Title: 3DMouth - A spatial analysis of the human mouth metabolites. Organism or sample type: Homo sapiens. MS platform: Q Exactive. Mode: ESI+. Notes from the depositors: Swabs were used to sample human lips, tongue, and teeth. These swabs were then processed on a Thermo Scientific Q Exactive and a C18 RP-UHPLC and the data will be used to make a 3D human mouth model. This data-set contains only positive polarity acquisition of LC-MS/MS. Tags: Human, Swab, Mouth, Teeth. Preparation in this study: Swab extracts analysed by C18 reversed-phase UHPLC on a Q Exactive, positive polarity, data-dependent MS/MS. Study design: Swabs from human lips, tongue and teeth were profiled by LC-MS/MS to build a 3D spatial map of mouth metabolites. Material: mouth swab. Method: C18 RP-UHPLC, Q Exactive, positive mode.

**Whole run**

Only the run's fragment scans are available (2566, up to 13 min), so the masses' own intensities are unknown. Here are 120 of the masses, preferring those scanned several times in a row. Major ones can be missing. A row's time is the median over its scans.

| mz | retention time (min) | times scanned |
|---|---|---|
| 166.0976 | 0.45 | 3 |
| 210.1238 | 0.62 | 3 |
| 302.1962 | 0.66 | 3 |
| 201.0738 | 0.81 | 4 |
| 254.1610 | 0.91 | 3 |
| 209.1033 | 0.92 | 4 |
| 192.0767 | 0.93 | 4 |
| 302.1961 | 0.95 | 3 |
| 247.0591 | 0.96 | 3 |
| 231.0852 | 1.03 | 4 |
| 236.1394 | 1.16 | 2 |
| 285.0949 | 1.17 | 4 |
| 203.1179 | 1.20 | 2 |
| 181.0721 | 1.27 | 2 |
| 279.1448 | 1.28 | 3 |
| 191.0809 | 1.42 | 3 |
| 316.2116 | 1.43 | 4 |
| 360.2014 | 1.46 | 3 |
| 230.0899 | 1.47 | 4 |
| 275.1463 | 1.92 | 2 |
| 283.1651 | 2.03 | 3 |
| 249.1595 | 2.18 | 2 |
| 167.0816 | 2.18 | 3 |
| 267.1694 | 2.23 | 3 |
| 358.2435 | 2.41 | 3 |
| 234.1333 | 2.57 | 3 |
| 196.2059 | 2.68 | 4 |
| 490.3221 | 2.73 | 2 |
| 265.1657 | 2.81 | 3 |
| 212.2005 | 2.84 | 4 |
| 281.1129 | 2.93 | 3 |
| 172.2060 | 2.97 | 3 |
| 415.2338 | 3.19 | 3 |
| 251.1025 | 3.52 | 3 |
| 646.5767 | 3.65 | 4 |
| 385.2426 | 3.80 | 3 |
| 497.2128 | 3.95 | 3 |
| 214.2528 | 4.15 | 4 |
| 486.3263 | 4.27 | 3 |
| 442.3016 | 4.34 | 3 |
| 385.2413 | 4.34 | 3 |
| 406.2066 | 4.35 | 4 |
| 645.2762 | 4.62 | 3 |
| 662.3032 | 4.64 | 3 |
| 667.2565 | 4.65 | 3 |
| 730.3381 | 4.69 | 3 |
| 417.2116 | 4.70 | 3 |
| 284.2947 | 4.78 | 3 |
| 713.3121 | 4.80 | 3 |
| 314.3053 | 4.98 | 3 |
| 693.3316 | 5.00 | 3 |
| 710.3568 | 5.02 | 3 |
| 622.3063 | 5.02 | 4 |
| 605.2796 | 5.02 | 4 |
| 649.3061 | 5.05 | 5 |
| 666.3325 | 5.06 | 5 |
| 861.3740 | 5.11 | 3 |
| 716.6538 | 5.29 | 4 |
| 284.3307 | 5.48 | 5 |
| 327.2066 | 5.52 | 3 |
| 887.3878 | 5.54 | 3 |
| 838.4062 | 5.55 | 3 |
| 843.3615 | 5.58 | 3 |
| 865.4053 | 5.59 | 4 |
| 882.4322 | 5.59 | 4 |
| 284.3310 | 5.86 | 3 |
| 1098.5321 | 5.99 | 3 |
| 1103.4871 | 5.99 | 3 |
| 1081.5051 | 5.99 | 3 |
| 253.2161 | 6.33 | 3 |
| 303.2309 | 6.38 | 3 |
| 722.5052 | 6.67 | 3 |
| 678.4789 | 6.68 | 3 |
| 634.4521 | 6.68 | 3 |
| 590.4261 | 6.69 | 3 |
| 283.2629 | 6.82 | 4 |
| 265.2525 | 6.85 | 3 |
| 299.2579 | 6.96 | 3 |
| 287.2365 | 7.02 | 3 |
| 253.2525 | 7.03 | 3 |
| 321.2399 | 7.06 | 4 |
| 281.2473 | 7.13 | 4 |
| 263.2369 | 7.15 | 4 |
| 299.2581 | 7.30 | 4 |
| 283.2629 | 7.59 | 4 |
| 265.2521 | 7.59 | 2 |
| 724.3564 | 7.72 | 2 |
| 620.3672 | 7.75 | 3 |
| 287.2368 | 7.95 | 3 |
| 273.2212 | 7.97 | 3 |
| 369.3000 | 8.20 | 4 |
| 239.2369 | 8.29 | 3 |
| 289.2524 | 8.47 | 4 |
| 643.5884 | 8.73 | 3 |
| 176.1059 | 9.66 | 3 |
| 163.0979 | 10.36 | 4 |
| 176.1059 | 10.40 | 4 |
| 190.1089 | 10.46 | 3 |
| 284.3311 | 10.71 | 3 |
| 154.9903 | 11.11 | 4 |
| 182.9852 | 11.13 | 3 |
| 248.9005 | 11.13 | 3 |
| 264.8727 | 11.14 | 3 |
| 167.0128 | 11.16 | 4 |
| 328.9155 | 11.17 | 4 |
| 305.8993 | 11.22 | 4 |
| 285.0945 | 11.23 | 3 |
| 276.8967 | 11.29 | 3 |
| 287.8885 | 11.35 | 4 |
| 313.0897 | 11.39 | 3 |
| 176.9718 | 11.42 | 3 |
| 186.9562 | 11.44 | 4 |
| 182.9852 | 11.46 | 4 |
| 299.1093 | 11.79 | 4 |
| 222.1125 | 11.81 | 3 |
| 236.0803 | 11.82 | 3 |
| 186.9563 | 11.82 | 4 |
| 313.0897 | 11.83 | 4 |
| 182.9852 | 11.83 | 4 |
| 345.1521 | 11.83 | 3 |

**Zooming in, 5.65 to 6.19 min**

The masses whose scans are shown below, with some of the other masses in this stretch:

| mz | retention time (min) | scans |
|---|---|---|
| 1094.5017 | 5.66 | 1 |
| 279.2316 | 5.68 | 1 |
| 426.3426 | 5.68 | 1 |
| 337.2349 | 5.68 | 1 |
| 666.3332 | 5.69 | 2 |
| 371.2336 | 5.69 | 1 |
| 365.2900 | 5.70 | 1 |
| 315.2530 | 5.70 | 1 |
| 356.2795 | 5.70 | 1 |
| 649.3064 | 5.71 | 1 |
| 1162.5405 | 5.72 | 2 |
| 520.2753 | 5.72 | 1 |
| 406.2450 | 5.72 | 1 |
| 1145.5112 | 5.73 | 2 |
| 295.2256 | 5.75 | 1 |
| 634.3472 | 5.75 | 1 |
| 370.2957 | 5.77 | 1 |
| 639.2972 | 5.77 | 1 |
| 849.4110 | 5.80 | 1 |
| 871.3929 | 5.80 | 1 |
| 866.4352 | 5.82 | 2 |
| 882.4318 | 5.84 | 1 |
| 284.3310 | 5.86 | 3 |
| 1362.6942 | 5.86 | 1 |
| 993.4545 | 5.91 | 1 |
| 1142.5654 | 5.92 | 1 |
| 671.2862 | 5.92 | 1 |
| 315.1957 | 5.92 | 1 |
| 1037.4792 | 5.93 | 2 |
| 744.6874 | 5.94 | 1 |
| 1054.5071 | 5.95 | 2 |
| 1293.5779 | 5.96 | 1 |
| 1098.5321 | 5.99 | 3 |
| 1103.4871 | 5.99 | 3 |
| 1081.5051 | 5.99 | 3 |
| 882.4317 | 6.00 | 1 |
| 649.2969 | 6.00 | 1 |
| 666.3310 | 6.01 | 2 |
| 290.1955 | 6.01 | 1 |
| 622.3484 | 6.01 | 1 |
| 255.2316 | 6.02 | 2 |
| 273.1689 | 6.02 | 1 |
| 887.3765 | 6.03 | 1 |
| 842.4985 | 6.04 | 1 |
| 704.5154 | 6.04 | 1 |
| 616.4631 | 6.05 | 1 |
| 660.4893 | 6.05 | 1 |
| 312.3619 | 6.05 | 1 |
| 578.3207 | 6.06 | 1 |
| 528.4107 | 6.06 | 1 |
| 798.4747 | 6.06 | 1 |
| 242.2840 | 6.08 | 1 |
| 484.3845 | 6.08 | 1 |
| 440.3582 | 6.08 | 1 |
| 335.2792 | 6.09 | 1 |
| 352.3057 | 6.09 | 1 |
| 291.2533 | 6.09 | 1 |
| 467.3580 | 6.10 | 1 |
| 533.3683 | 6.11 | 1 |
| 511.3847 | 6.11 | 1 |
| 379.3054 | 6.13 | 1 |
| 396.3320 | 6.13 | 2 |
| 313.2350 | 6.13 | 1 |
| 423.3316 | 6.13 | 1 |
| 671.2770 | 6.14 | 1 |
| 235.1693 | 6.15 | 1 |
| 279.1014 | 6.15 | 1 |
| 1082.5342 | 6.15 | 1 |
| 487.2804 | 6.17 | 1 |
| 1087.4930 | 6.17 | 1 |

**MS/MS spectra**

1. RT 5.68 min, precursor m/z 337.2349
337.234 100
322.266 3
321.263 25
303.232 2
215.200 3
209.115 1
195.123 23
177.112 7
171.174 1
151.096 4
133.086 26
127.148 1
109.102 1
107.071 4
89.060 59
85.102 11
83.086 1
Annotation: A weak lead: FA 18:1;O2, C18H34O4, [M+Na]+. This ion alone may not settle the call.
Peak formulas, by exact mass: 85.102 C6H13+ | 107.071 C4H11O3+ | 151.096 C6H15O4+ (loss of C12H19Na) | 215.200 C13H27O2+ (loss of C5H7NaO2) | 337.234 C18H34NaO4+ precursor

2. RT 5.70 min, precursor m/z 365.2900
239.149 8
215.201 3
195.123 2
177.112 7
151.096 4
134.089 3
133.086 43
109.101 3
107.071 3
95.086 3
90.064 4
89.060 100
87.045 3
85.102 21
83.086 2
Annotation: Ion C19H41O6+, likely [M+H]+ of C19H40O6; structure open. Class: Organooxygen compounds.
Peak formulas, by exact mass: 85.102 C6H13+ | 89.060 C4H9O2+ | 133.086 C6H13O3+ | 177.112 C8H17O4+ (loss of C11H24O2) | 239.149 C10H23O6+ (loss of C9H18)
Ranked candidates for C19H40O6 [M+H]+: 0.44 3,6,9,12,15-Pentaoxatetracosan-1-ol, CCCCCCCCCOCCOCCOCCOCCOCCO | 0.06 CCCCCC(C)CCOCCOCCOCCOCCOCCO | 0.04 CCCCCCC(C)COCCOCCOCCOCCOCCO | 0.04 CC(C)CCCCCCOCCOCCOCCOCCOCCO | 0.03 CCC(C)CCCCCOCCOCCOCCOCCOCCO | 0.39 not listed

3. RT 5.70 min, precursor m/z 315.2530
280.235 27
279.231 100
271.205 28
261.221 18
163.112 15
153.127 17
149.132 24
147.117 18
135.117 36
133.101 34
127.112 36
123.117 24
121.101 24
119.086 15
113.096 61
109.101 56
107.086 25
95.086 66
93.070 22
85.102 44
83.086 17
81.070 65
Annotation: Elutes with scan 1, and together they fit one molecule, C18H34O4, as [M+Na]+ there and [M+H]+ here. The ion is then C18H35O4+.
Peak formulas, by exact mass: 81.070 C6H9+ | 83.086 C6H11+ | 85.102 C6H13+ | 93.070 C7H9+ | 95.086 C7H11+ | 107.086 C8H11+ | 109.101 C8H13+ | 113.096 C7H13O+ | 119.086 C9H11+ | 121.101 C9H13+ | 123.117 C9H15+ (loss of C9H20O4) | 127.112 C8H15O+ (loss of C10H20O3) | 133.101 C10H13+ | 135.117 C10H15+ | 147.117 C11H15+ | 149.132 C11H17+ | 153.127 C10H17O+ (loss of C8H18O3) | 163.112 C11H15O+ | 261.221 C18H29O+ (loss of 3 H2O) | 279.231 C18H31O2+ (loss of 2 H2O)

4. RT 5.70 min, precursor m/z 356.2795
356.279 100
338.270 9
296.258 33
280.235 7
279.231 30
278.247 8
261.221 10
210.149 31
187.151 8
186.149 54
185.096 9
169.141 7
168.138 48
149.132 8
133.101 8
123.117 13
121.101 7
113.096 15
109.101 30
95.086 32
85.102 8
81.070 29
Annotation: The ion is C20H38NO4+.
Peak formulas, by exact mass: 81.070 C6H9+ | 85.102 C6H13+ | 95.086 C7H11+ | 109.101 C8H13+ | 113.096 C7H13O+ | 121.101 C9H13+ | 123.117 C9H15+ | 133.101 C10H13+ | 149.132 C11H17+ | 168.138 C10H18NO+ (loss of C10H20O3) | 185.096 C13H13O+ | 186.149 C10H20NO2+ (loss of C10H18O2) | 210.149 C12H20NO2+ (loss of C8H18O2) | 261.221 C18H29O+ | 278.247 C18H32NO+ (loss of C2H6O3) | 279.231 C18H31O2+ (loss of C2H7NO2) | 296.258 C18H34NO2+ (loss of C2H4O2) | 338.270 C20H36NO3+ (loss of H2O) | 356.279 C20H38NO4+ precursor

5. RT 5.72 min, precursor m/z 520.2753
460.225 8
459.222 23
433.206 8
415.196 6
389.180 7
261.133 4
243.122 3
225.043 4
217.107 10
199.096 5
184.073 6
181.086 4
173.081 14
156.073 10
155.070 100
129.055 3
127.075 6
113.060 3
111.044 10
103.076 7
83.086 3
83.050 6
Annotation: Ion C24H42NO11+, likely [M+NH4]+ of C24H38O11; structure open.
Peak formulas, by exact mass: 83.050 C5H7O+ | 103.076 C5H11O2+ | 111.044 C6H7O2+ | 127.075 C7H11O2+ | 173.081 C8H13O4+ | 199.096 C10H15O4+ | 217.107 C10H17O5+ | 261.133 C12H21O6+ | 389.180 C18H29O9+ (loss of C6H13NO2) | 415.196 C20H31O9+ (loss of C4H11NO2) | 433.206 C20H33O10+ (loss of C4H9NO) | 459.222 C22H35O10+ (loss of C2H7NO)

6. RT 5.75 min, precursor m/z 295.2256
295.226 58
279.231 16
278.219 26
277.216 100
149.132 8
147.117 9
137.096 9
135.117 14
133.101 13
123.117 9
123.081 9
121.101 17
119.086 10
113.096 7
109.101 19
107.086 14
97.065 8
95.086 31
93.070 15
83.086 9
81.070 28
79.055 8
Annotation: Ion C18H31O3+, likely [M+H]+ of C18H30O3; structure open.
Peak formulas, by exact mass: 79.055 C6H7+ | 81.070 C6H9+ | 83.086 C6H11+ | 93.070 C7H9+ | 95.086 C7H11+ | 97.065 C6H9O+ (loss of C12H22O2) | 107.086 C8H11+ (loss of C10H20O3) | 109.101 C8H13+ (loss of C10H18O3) | 113.096 C7H13O+ (loss of C11H18O2) | 119.086 C9H11+ (loss of C9H20O3) | 121.101 C9H13+ (loss of C9H18O3) | 123.081 C8H11O+ (loss of C10H20O2) | 123.117 C9H15+ (loss of C9H16O3) | 133.101 C10H13+ (loss of C8H18O3) | 135.117 C10H15+ (loss of C8H16O3) | 137.096 C9H13O+ (loss of C9H18O2) | 147.117 C11H15+ (loss of C7H16O3) | 149.132 C11H17+ (loss of C7H14O3) | 277.216 C18H29O2+ (loss of H2O) | 295.226 C18H31O3+ precursor

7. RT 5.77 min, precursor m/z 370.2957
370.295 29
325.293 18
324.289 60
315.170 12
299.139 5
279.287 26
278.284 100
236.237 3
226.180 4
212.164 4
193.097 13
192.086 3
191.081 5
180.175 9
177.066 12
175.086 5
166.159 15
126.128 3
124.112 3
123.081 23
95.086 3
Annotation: The ion is C21H40NO4+.
Peak formulas, by exact mass: 123.081 C8H11O+ | 166.159 C11H20N+ | 180.175 C12H22N+ (loss of C9H18O4) | 226.180 C13H24NO2+ (loss of C8H16O2) | 278.284 C19H36N+ (loss of C2H4O4) | 324.289 C20H38NO2+ (loss of CH2O2) | 370.295 C21H40NO4+ precursor

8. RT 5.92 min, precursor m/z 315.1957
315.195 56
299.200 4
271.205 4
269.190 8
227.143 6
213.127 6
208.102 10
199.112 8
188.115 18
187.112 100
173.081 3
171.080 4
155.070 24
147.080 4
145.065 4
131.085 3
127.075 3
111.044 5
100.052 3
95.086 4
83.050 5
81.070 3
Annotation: Ion C20H27O3+, likely [M+H]+ of C20H26O3; structure open.
Peak formulas, by exact mass: 83.050 C5H7O+ | 111.044 C6H7O2+ | 147.080 C10H11O+ (loss of C10H16O2) | 171.080 C12H11O+ (loss of C8H16O2) | 187.112 C13H15O+ (loss of C7H12O2) | 199.112 C14H15O+ (loss of C6H12O2) | 213.127 C15H17O+ (loss of C5H10O2) | 227.143 C16H19O+ (loss of C4H8O2) | 269.190 C19H25O+ (loss of CH2O2) | 315.195 C20H27O3+ precursor
Ranked candidates for C20H26O3 [M+H]+: 0.07 CC(C)c1ccc2c(c1)C(=O)CC1C(C)(C(=O)O)CCCC21C | 0.03 CC(C)c1ccc2c(c1)C(=O)CC1C(C)(OC=O)CCCC21C | 0.90 not listed

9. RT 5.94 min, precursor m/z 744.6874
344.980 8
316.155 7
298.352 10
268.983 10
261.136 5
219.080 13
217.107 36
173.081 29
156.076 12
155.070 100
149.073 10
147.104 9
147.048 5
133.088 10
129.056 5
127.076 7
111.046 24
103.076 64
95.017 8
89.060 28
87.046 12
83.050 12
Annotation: Fragments with one fitting formula: 127.076 C7H11O2+, 103.076 C5H11O2+, 89.060 C4H9O2+. Often a marker: 89.060 (polyethylene glycol unit); isomers are possible. No formula scored well. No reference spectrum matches.

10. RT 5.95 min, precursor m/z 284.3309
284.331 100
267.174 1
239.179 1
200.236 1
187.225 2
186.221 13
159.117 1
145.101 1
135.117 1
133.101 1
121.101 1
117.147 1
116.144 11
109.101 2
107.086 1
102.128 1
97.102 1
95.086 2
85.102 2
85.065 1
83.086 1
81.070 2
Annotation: The ion is C19H42N+.
Peak formulas, by exact mass: 83.086 C6H11+ | 85.102 C6H13+ (loss of C13H29N) | 97.102 C7H13+ | 102.128 C6H16N+ (loss of C13H26) | 116.144 C7H18N+ (loss of C12H24) | 186.221 C12H28N+ (loss of C7H14) | 284.331 C19H42N+ precursor

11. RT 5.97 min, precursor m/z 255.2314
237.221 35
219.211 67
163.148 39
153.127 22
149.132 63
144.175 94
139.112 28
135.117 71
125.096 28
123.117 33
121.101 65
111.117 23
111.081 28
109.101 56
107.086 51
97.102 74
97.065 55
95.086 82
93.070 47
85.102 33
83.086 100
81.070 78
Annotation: The ion is C16H31O2+.
Peak formulas, by exact mass: 81.070 C6H9+ (loss of C10H22O2) | 83.086 C6H11+ (loss of C10H20O2) | 85.102 C6H13+ (loss of C10H18O2) | 93.070 C7H9+ | 95.086 C7H11+ (loss of C9H20O2) | 97.065 C6H9O+ (loss of C10H22O) | 97.102 C7H13+ (loss of C9H18O2) | 107.086 C8H11+ | 109.101 C8H13+ (loss of C8H18O2) | 111.081 C7H11O+ (loss of C9H20O) | 111.117 C8H15+ (loss of C8H16O2) | 121.101 C9H13+ | 123.117 C9H15+ (loss of C7H16O2) | 125.096 C8H13O+ (loss of C8H18O) | 135.117 C10H15+ | 139.112 C9H15O+ (loss of C7H16O) | 153.127 C10H17O+ (loss of C6H14O) | 219.211 C16H27+ (loss of 2 H2O) | 237.221 C16H29O+ (loss of H2O)

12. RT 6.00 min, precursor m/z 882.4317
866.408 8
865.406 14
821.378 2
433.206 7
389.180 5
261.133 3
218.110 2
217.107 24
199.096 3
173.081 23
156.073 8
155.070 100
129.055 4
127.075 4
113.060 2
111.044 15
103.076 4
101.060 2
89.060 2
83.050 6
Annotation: Ion C40H68NO20+, likely [M+NH4]+ of C40H64O20; structure open.
Peak formulas, by exact mass: 83.050 C5H7O+ | 103.076 C5H11O2+ | 111.044 C6H7O2+ | 173.081 C8H13O4+ | 217.107 C10H17O5+ | 389.180 C18H29O9+ | 433.206 C20H33O10+ | 865.406 C40H65O20+ (loss of NH3) | 866.408 C39H64NO20+ (loss of CH4)

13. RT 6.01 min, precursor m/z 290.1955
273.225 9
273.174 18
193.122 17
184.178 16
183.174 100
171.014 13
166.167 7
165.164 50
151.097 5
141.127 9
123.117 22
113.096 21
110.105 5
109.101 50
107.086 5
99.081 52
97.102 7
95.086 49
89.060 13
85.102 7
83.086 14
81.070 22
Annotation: Ion C14H28NO5+, likely [M+NH4]+ of C14H24O5; structure open.
Peak formulas, by exact mass: 81.070 C6H9+ | 83.086 C6H11+ | 85.102 C6H13+ | 89.060 C4H9O2+ | 95.086 C7H11+ (loss of C7H17NO5) | 97.102 C7H13+ (loss of C7H15NO5) | 99.081 C6H11O+ (loss of C8H17NO4) | 107.086 C8H11+ | 109.101 C8H13+ (loss of C6H15NO5) | 113.096 C7H13O+ (loss of C7H15NO4) | 123.117 C9H15+ (loss of C5H13NO5) | 141.127 C9H17O+ (loss of C5H11NO4) | 151.097 C6H15O4+ (loss of C8H13NO) | 165.164 C12H21+ (loss of C2H7NO5) | 183.174 C12H23O+ (loss of C2H5NO4) | 193.122 C12H17O2+

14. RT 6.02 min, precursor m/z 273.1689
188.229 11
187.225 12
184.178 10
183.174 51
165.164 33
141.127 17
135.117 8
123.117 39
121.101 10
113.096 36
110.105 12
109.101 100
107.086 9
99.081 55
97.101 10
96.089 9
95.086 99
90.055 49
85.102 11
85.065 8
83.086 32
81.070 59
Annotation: Comes out with scan 13, and the two masses fit one molecule, C14H24O5, as [M+NH4]+ there and [M+H]+ here. So this ion is probably C14H25O5+.
Peak formulas, by exact mass: 81.070 C6H9+ (loss of C8H16O5) | 83.086 C6H11+ (loss of C8H14O5) | 85.065 C5H9O+ (loss of C9H16O4) | 85.102 C6H13+ (loss of C8H12O5) | 95.086 C7H11+ (loss of C7H14O5) | 97.101 C7H13+ (loss of C7H12O5) | 99.081 C6H11O+ (loss of C8H14O4) | 107.086 C8H11+ (loss of C6H14O5) | 109.101 C8H13+ (loss of C6H12O5) | 113.096 C7H13O+ (loss of C7H12O4) | 121.101 C9H13+ (loss of C5H12O5) | 123.117 C9H15+ (loss of C5H10O5) | 135.117 C10H15+ (loss of C4H10O5) | 141.127 C9H17O+ (loss of C5H8O4) | 165.164 C12H21+ (loss of C2H4O5) | 183.174 C12H23O+ (loss of C2H2O4)

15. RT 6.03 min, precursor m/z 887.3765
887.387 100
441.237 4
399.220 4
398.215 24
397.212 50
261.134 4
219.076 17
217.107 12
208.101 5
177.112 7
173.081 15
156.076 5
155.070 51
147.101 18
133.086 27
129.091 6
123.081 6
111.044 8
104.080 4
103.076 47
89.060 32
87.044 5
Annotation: Fragments with one fitting formula: 103.076 C5H11O2+, 89.060 C4H9O2+, 87.044 C4H7O2+. Often a marker: 89.060 (polyethylene glycol unit); isomers are possible. No formula scored well. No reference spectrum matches.

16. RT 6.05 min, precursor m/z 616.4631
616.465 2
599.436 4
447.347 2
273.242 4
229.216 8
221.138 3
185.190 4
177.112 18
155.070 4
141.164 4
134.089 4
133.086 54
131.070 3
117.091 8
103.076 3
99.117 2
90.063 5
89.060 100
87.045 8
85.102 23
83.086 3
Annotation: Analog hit: Polidocanol | CCCCCCCCCCCCOCCOCCOCCOCCOCCOCCOCCOCCOCCO | [M+NH4]+ | delta +15.9949 | +O. So [M+NH4]+ of C30H62O11. The formula is firmer than the structure.
Peak formulas, by exact mass: 83.086 C6H11+ | 85.102 C6H13+ | 87.045 C4H7O2+ | 89.060 C4H9O2+ | 99.117 C7H15+ | 117.091 C6H13O2+ | 131.070 C6H11O3+ | 133.086 C6H13O3+ | 177.112 C8H17O4+ | 185.190 C12H25O+ | 221.138 C10H21O5+ | 229.216 C14H29O2+ | 273.242 C16H33O3+ | 599.436 C30H63O11+ (loss of NH3) | 616.465 C30H66NO11+ precursor

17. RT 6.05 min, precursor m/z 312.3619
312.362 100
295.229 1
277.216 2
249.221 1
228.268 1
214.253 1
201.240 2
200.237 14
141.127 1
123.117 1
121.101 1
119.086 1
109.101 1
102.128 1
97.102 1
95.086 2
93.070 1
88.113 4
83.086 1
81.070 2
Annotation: The ion is C21H46N+.
Peak formulas, by exact mass: 83.086 C6H11+ | 88.113 C5H14N+ | 200.237 C13H30N+ (loss of C8H16) | 214.253 C14H32N+ (loss of C7H14) | 228.268 C15H34N+ (loss of C6H12) | 312.362 C21H46N+ precursor

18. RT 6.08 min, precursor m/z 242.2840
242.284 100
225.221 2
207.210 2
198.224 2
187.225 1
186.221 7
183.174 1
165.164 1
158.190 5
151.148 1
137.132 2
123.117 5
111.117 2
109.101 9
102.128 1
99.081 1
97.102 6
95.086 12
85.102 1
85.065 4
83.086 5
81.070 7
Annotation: The ion is C16H36N+.

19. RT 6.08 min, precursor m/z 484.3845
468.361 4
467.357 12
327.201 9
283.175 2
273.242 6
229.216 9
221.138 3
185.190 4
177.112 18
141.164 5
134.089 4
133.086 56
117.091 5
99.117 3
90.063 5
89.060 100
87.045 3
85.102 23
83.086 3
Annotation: Tentatively CCCCCCCCCCOCCOCCOCCOCCOCCOCCOCCO or a related isomer (C24H50O8, [M+NH4]+).
Peak formulas, by exact mass: 85.102 C6H13+ | 89.060 C4H9O2+ | 117.091 C6H13O2+ | 133.086 C6H13O3+ | 141.164 C10H21+ | 177.112 C8H17O4+ | 185.190 C12H25O+ | 229.216 C14H29O2+ | 327.201 C14H31O8+ (loss of C10H23N) | 467.357 C24H51O8+ (loss of NH3)

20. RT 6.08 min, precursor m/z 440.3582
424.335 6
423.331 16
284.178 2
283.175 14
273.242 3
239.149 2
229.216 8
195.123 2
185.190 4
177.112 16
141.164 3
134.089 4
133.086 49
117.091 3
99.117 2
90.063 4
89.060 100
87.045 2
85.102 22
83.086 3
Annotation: Ion C22H50NO7+, likely [M+NH4]+ of C22H46O7; structure open. Class: Organooxygen compounds.
Peak formulas, by exact mass: 85.102 C6H13+ | 89.060 C4H9O2+ | 133.086 C6H13O3+ | 177.112 C8H17O4+ | 229.216 C14H29O2+ | 283.175 C12H27O7+ (loss of C10H23N) | 423.331 C22H47O7+ (loss of NH3)
Ranked candidates for C22H46O7 [M+NH4]+: 0.45 CCCCCCCCCCOCCOCCOCCOCCOCCOCCO | 0.06 CC(C)CCCCCCCOCCOCCOCCOCCOCCOCCO | 0.49 not listed

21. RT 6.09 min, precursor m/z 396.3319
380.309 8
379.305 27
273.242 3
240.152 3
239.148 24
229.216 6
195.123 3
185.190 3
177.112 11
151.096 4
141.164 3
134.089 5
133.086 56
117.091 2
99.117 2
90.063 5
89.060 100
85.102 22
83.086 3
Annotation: Tentatively 2-[2-[2-[2-(2-decoxyethoxy)ethoxy]ethoxy]ethoxy]ethanol, CCCCCCCCCCOCCOCCOCCOCCOCCO or a related isomer (C20H42O6, [M+NH4]+).
Peak formulas, by exact mass: 85.102 C6H13+ | 89.060 C4H9O2+ | 133.086 C6H13O3+ | 151.096 C6H15O4+ | 177.112 C8H17O4+ | 239.148 C10H23O6+ (loss of C10H23N) | 379.305 C20H43O6+ (loss of NH3)

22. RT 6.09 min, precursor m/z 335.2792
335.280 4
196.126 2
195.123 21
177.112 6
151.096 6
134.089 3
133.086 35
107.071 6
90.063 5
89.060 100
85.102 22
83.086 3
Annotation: The ion is C18H39O5+.
Peak formulas, by exact mass: 85.102 C6H13+ | 107.071 C4H11O3+ | 151.096 C6H15O4+ (loss of C12H24O) | 195.123 C8H19O5+ (loss of C10H20) | 335.280 C18H39O5+ precursor

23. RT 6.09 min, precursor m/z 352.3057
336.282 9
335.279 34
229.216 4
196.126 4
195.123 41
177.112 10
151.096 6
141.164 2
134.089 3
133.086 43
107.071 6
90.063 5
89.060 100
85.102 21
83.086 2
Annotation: Ion C18H42NO5+, likely [M+NH4]+ of C18H38O5; structure open.
Peak formulas, by exact mass: 85.102 C6H13+ | 107.071 C4H11O3+ | 151.096 C6H15O4+ | 195.123 C8H19O5+ (loss of C10H23N) | 335.279 C18H39O5+ (loss of NH3)
Ranked candidates for C18H38O5 [M+NH4]+: 0.37 2-[2-[2-(2-decoxyethoxy)ethoxy]ethoxy]ethanol, CCCCCCCCCCOCCOCCOCCOCCO | 0.05 2-[2-[2-[2-(8-methylnonoxy)ethoxy]ethoxy]ethoxy]ethanol, CC(C)CCCCCCCOCCOCCOCCOCCO | 0.58 not listed

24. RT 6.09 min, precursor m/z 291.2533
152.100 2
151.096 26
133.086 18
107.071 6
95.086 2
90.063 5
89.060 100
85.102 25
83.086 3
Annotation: Ion C16H35O4+, likely [M+H]+ of C16H34O4; structure open.
Peak formulas, by exact mass: 85.102 C6H13+ | 107.071 C4H11O3+ (loss of C12H24O) | 151.096 C6H15O4+ (loss of C10H20)

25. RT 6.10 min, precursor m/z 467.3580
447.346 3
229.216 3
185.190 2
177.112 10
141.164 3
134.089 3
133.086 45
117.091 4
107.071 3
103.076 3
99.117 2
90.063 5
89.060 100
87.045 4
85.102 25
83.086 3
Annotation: Elutes with scan 19, and the two masses fit one molecule, C24H50O8, as [M+NH4]+ there and [M+H]+ here. That would make the ion C24H51O8+.
Peak formulas, by exact mass: 85.102 C6H13+ | 89.060 C4H9O2+ | 133.086 C6H13O3+ | 177.112 C8H17O4+
Ranked candidates for C24H50O8 [M+H]+: 0.47 CCCCCCCCCCOCCOCCOCCOCCOCCOCCOCCO | 0.53 not listed

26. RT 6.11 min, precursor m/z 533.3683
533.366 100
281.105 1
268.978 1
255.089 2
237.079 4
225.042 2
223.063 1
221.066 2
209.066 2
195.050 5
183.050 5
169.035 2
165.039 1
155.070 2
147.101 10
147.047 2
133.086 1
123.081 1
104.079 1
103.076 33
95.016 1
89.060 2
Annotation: Tentatively CCCCCCCCCCOCCOCCOCCOCCOCCOCCOCCOCCO or a related isomer (C26H54O9, [M+Na]+). This ion alone may not settle the call.
Peak formulas, by exact mass: 89.060 C4H9O2+ | 103.076 C5H11O2+ | 133.086 C6H13O3+ | 147.101 C7H15O3+ | 165.039 C5H9O6+ | 169.035 C4H9O7+ | 183.050 C5H11O7+ | 195.050 C6H11O7+ | 209.066 C7H13O7+ | 221.066 C8H13O7+ | 533.366 C26H54NaO9+ precursor

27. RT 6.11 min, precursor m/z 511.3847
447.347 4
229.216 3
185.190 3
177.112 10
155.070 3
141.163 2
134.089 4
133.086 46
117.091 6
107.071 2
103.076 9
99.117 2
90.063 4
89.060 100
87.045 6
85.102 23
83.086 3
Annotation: Appears at about the same time as scan 26, and the two masses fit one molecule, C26H54O9, as [M+Na]+ there and [M+H]+ here. Tentatively CCCCCCCCCCOCCOCCOCCOCCOCCOCCOCCOCCO or a related isomer (C26H54O9, [M+H]+). Class: Organooxygen compounds.
Peak formulas, by exact mass: 85.102 C6H13+ | 87.045 C4H7O2+ | 89.060 C4H9O2+ | 103.076 C5H11O2+ | 117.091 C6H13O2+ | 133.086 C6H13O3+ | 177.112 C8H17O4+

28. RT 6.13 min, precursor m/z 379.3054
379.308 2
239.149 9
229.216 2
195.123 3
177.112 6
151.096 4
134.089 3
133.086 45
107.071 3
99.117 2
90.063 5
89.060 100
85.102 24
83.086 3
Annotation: Appears at about the same time as scan 21, and together they fit one molecule, C20H42O6, as [M+NH4]+ there and [M+H]+ here. That would make the ion C20H43O6+.
Peak formulas, by exact mass: 83.086 C6H11+ | 85.102 C6H13+ | 89.060 C4H9O2+ | 99.117 C7H15+ | 133.086 C6H13O3+ | 151.096 C6H15O4+ | 177.112 C8H17O4+ | 195.123 C8H19O5+ (loss of C12H24O) | 239.149 C10H23O6+ (loss of C10H20) | 379.308 C20H43O6+ precursor

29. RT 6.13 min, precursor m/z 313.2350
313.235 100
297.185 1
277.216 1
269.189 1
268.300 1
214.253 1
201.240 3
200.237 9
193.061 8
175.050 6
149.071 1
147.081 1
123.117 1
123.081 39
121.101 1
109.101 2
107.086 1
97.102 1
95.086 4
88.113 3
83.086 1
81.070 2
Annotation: Elutes with scan 24, and together they fit one molecule, C16H34O4, as [M+H]+ there and [M+Na]+ here. The ion is then C16H34NaO4+.
Peak formulas, by exact mass: 81.070 C6H9+ | 95.086 C7H11+ | 109.101 C8H13+ | 123.081 C8H11O+ | 313.235 C16H34NaO4+ precursor

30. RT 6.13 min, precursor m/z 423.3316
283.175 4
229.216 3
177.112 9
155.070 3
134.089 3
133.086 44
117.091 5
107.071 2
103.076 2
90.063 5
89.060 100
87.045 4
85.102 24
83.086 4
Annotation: Elutes with scan 20, and together they fit one molecule, C22H46O7, as [M+NH4]+ there and [M+H]+ here. Tentatively CCCCCCCCCCOCCOCCOCCOCCOCCOCCO or a related isomer (C22H46O7, [M+H]+).
Peak formulas, by exact mass: 85.102 C6H13+ | 89.060 C4H9O2+ | 117.091 C6H13O2+ | 133.086 C6H13O3+ | 177.112 C8H17O4+ | 283.175 C12H27O7+ (loss of C10H20)

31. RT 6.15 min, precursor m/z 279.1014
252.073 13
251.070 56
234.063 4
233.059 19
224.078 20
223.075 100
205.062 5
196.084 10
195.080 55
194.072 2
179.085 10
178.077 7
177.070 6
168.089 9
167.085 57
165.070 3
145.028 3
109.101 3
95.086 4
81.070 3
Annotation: Ion C18H15O3+, likely [M+H]+ of C18H14O3; structure open.
Peak formulas, by exact mass: 167.085 C13H11+ (loss of C5H4O3) | 177.070 C14H9+ (loss of C4H6O3) | 179.085 C14H11+ (loss of C4H4O3) | 195.080 C14H11O+ (loss of C4H4O2) | 223.075 C15H11O2+ (loss of C3H4O) | 233.059 C16H9O2+ (loss of C2H6O) | 251.070 C16H11O3+ (loss of C2H4)
Ranked candidates for C18H14O3 [M+H]+: 0.34 2-ethoxy-3-phenylnaphthalene-1,4-dione, CCOC1=C(c2ccccc2)C(=O)c2ccccc2C1=O | 0.12 2-ethoxy-6-phenylnaphthalene-1,4-dione, CCOC1=CC(=O)c2cc(-c3ccccc3)ccc2C1=O | 0.05 2-(4-ethoxyphenyl)naphthalene-1,4-dione, CCOc1ccc(C2=CC(=O)c3ccccc3C2=O)cc1 | 0.03 2-ethoxy-5-phenylnaphthalene-1,4-dione, CCOC1=CC(=O)c2c(cccc2-c2ccccc2)C1=O | 0.46 not listed

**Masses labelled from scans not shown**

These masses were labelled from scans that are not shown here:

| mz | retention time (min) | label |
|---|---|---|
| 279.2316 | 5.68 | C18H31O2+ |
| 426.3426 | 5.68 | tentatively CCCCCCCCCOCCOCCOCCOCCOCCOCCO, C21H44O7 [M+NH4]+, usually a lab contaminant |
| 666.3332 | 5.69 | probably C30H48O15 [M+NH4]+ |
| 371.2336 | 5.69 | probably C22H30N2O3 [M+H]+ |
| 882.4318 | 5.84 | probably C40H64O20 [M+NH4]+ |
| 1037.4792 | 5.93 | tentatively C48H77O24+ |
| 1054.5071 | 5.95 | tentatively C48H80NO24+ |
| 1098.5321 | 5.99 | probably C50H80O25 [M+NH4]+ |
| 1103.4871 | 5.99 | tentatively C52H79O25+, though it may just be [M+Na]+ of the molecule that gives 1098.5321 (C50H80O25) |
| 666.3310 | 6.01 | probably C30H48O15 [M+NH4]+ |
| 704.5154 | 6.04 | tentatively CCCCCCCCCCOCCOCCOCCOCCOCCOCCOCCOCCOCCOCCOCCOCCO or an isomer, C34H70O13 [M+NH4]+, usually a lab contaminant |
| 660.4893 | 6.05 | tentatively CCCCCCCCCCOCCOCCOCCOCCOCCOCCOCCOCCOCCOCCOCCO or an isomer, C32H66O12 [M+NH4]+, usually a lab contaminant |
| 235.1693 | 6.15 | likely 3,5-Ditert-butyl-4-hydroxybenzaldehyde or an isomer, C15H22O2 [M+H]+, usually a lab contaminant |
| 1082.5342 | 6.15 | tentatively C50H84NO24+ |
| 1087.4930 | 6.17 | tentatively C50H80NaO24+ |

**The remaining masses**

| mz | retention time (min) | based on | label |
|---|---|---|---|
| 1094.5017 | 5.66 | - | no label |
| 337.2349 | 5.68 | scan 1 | tentatively FA 18:1;O2, C18H34O4 [M+Na]+ |
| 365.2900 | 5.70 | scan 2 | probably C19H40O6 [M+H]+ |
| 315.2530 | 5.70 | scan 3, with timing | probably [M+H]+ of the molecule that gives 337.2349 (tentatively FA 18:1;O2) |
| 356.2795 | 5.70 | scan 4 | C20H38NO4+ |
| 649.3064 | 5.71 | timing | probably [M+H]+ of the molecule that gives 666.3332 (C30H48O15) |
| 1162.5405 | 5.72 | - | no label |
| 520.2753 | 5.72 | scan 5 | probably C24H38O11 [M+NH4]+ |
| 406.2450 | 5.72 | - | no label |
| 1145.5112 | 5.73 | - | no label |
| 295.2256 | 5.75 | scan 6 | probably C18H30O3 [M+H]+ |
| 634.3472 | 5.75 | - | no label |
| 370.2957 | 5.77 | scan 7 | C21H40NO4+ |
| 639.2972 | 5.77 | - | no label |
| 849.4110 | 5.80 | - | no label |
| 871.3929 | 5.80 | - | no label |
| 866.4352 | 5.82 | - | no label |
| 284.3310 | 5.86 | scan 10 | C19H42N+ |
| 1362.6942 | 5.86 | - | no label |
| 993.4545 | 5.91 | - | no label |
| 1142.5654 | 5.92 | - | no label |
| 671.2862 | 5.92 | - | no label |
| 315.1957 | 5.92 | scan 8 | probably C20H26O3 [M+H]+ |
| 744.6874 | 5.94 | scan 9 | no label |
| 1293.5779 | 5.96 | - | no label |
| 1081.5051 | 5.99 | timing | probably [M+H]+ of the molecule that gives 1098.5321 (C50H80O25) |
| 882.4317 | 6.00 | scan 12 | probably C40H64O20 [M+NH4]+ |
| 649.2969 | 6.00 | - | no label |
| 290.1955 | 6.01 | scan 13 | probably C14H24O5 [M+NH4]+ |
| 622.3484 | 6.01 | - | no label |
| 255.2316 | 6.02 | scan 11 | C16H31O2+ |
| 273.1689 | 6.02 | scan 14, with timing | probably [M+H]+ of the molecule that gives 290.1955 (C14H24O5) |
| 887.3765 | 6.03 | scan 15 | no label |
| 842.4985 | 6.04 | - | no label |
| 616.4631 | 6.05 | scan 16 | probably C30H62O11 [M+NH4]+, in a PEG-type series, so probably a contaminant |
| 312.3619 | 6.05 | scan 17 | C21H46N+ |
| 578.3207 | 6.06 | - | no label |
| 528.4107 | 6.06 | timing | probably [M+NH4]+ of the molecule that gives 511.3847 (tentatively CCCCCCCCCCOCCOCCOCCOCCOCCOCCOCCOCCO or an isomer), usually a lab contaminant |
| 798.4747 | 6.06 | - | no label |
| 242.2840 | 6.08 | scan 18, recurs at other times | probably C16H36N+ (perhaps background, or a peak's tail) |
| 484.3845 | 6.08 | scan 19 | tentatively CCCCCCCCCCOCCOCCOCCOCCOCCOCCOCCO or an isomer, C24H50O8 [M+NH4]+, usually a lab contaminant |
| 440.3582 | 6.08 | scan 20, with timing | probably [M+NH4]+ of the molecule that gives 423.3316 (tentatively CCCCCCCCCCOCCOCCOCCOCCOCCOCCO or an isomer), usually a lab contaminant |
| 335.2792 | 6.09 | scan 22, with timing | probably [M+H]+ of the molecule that gives 352.3057 (C18H38O5), in a PEG-type series, so probably a contaminant |
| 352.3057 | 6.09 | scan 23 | probably C18H38O5 [M+NH4]+, in a PEG-type series, so probably a contaminant |
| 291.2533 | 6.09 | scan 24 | probably C16H34O4 [M+H]+, in a PEG-type series, so probably a contaminant |
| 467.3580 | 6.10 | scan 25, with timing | probably [M+H]+ of the molecule that gives 484.3845 (tentatively CCCCCCCCCCOCCOCCOCCOCCOCCOCCOCCO or an isomer), usually a lab contaminant |
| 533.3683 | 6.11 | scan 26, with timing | probably [M+Na]+ of the molecule that gives 511.3847 (tentatively CCCCCCCCCCOCCOCCOCCOCCOCCOCCOCCOCCO or an isomer), usually a lab contaminant |
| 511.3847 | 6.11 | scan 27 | tentatively CCCCCCCCCCOCCOCCOCCOCCOCCOCCOCCOCCO or an isomer, C26H54O9 [M+H]+, usually a lab contaminant |
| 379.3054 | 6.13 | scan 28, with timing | probably [M+H]+ of the molecule that gives 396.3320 (C20H42O6), usually a lab contaminant |
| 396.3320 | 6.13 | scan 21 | tentatively 2-[2-[2-[2-(2-decoxyethoxy)ethoxy]ethoxy]ethoxy]ethanol or an isomer, C20H42O6 [M+NH4]+, usually a lab contaminant |
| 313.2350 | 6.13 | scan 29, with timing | probably [M+Na]+ of the molecule that gives 291.2533 (C16H34O4), in a PEG-type series, so probably a contaminant |
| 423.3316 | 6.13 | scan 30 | tentatively CCCCCCCCCCOCCOCCOCCOCCOCCOCCO or an isomer, C22H46O7 [M+H]+, usually a lab contaminant |
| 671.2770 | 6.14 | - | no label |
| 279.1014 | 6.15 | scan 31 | probably C18H14O3 [M+H]+ |
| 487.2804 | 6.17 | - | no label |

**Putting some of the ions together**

- At 5.68 min, 2 masses probably come from one molecule, tentatively FA 18:1;O2 (C18H34O4): 337.2349 [M+Na]+ and 315.2530 [M+H]+.
- At 5.69 min, 2 masses probably come from one molecule, C30H48O15: 666.3332 [M+NH4]+ and 649.3064 [M+H]+.
- At 5.99 min, 2 masses probably come from one molecule, C50H80O25: 1098.5321 [M+NH4]+ and 1081.5051 [M+H]+.
- At 6.01 min, 2 masses probably come from one molecule, C14H24O5: 290.1955 [M+NH4]+ and 273.1689 [M+H]+.
- At 6.08 min, 2 masses probably come from one molecule, tentatively CCCCCCCCCCOCCOCCOCCOCCOCCOCCOCCO or an isomer (C24H50O8), usually a lab contaminant: 484.3845 [M+NH4]+ and 467.3580 [M+H]+.
- At 6.09 min, 2 masses probably come from one molecule, C18H38O5, in a PEG-type series, so probably a contaminant: 352.3057 [M+NH4]+ and 335.2792 [M+H]+.
- At 6.09 min, 2 masses probably come from one molecule, C16H34O4, in a PEG-type series, so probably a contaminant: 291.2533 [M+H]+ and 313.2350 [M+Na]+.
- At 6.11 min, 3 masses probably come from one molecule, tentatively CCCCCCCCCCOCCOCCOCCOCCOCCOCCOCCOCCO or an isomer (C26H54O9), usually a lab contaminant: 511.3847 [M+H]+, 533.3683 [M+Na]+ and 528.4107 [M+NH4]+.
- At 6.13 min, 2 masses probably come from one molecule, tentatively 2-[2-[2-[2-(2-decoxyethoxy)ethoxy]ethoxy]ethoxy]ethanol or an isomer (C20H42O6), usually a lab contaminant: 396.3320 [M+NH4]+ and 379.3054 [M+H]+.
- At 6.13 min, 2 masses probably come from one molecule, tentatively CCCCCCCCCCOCCOCCOCCOCCOCCOCCO or an isomer (C22H46O7), usually a lab contaminant: 423.3316 [M+H]+ and 440.3582 [M+NH4]+.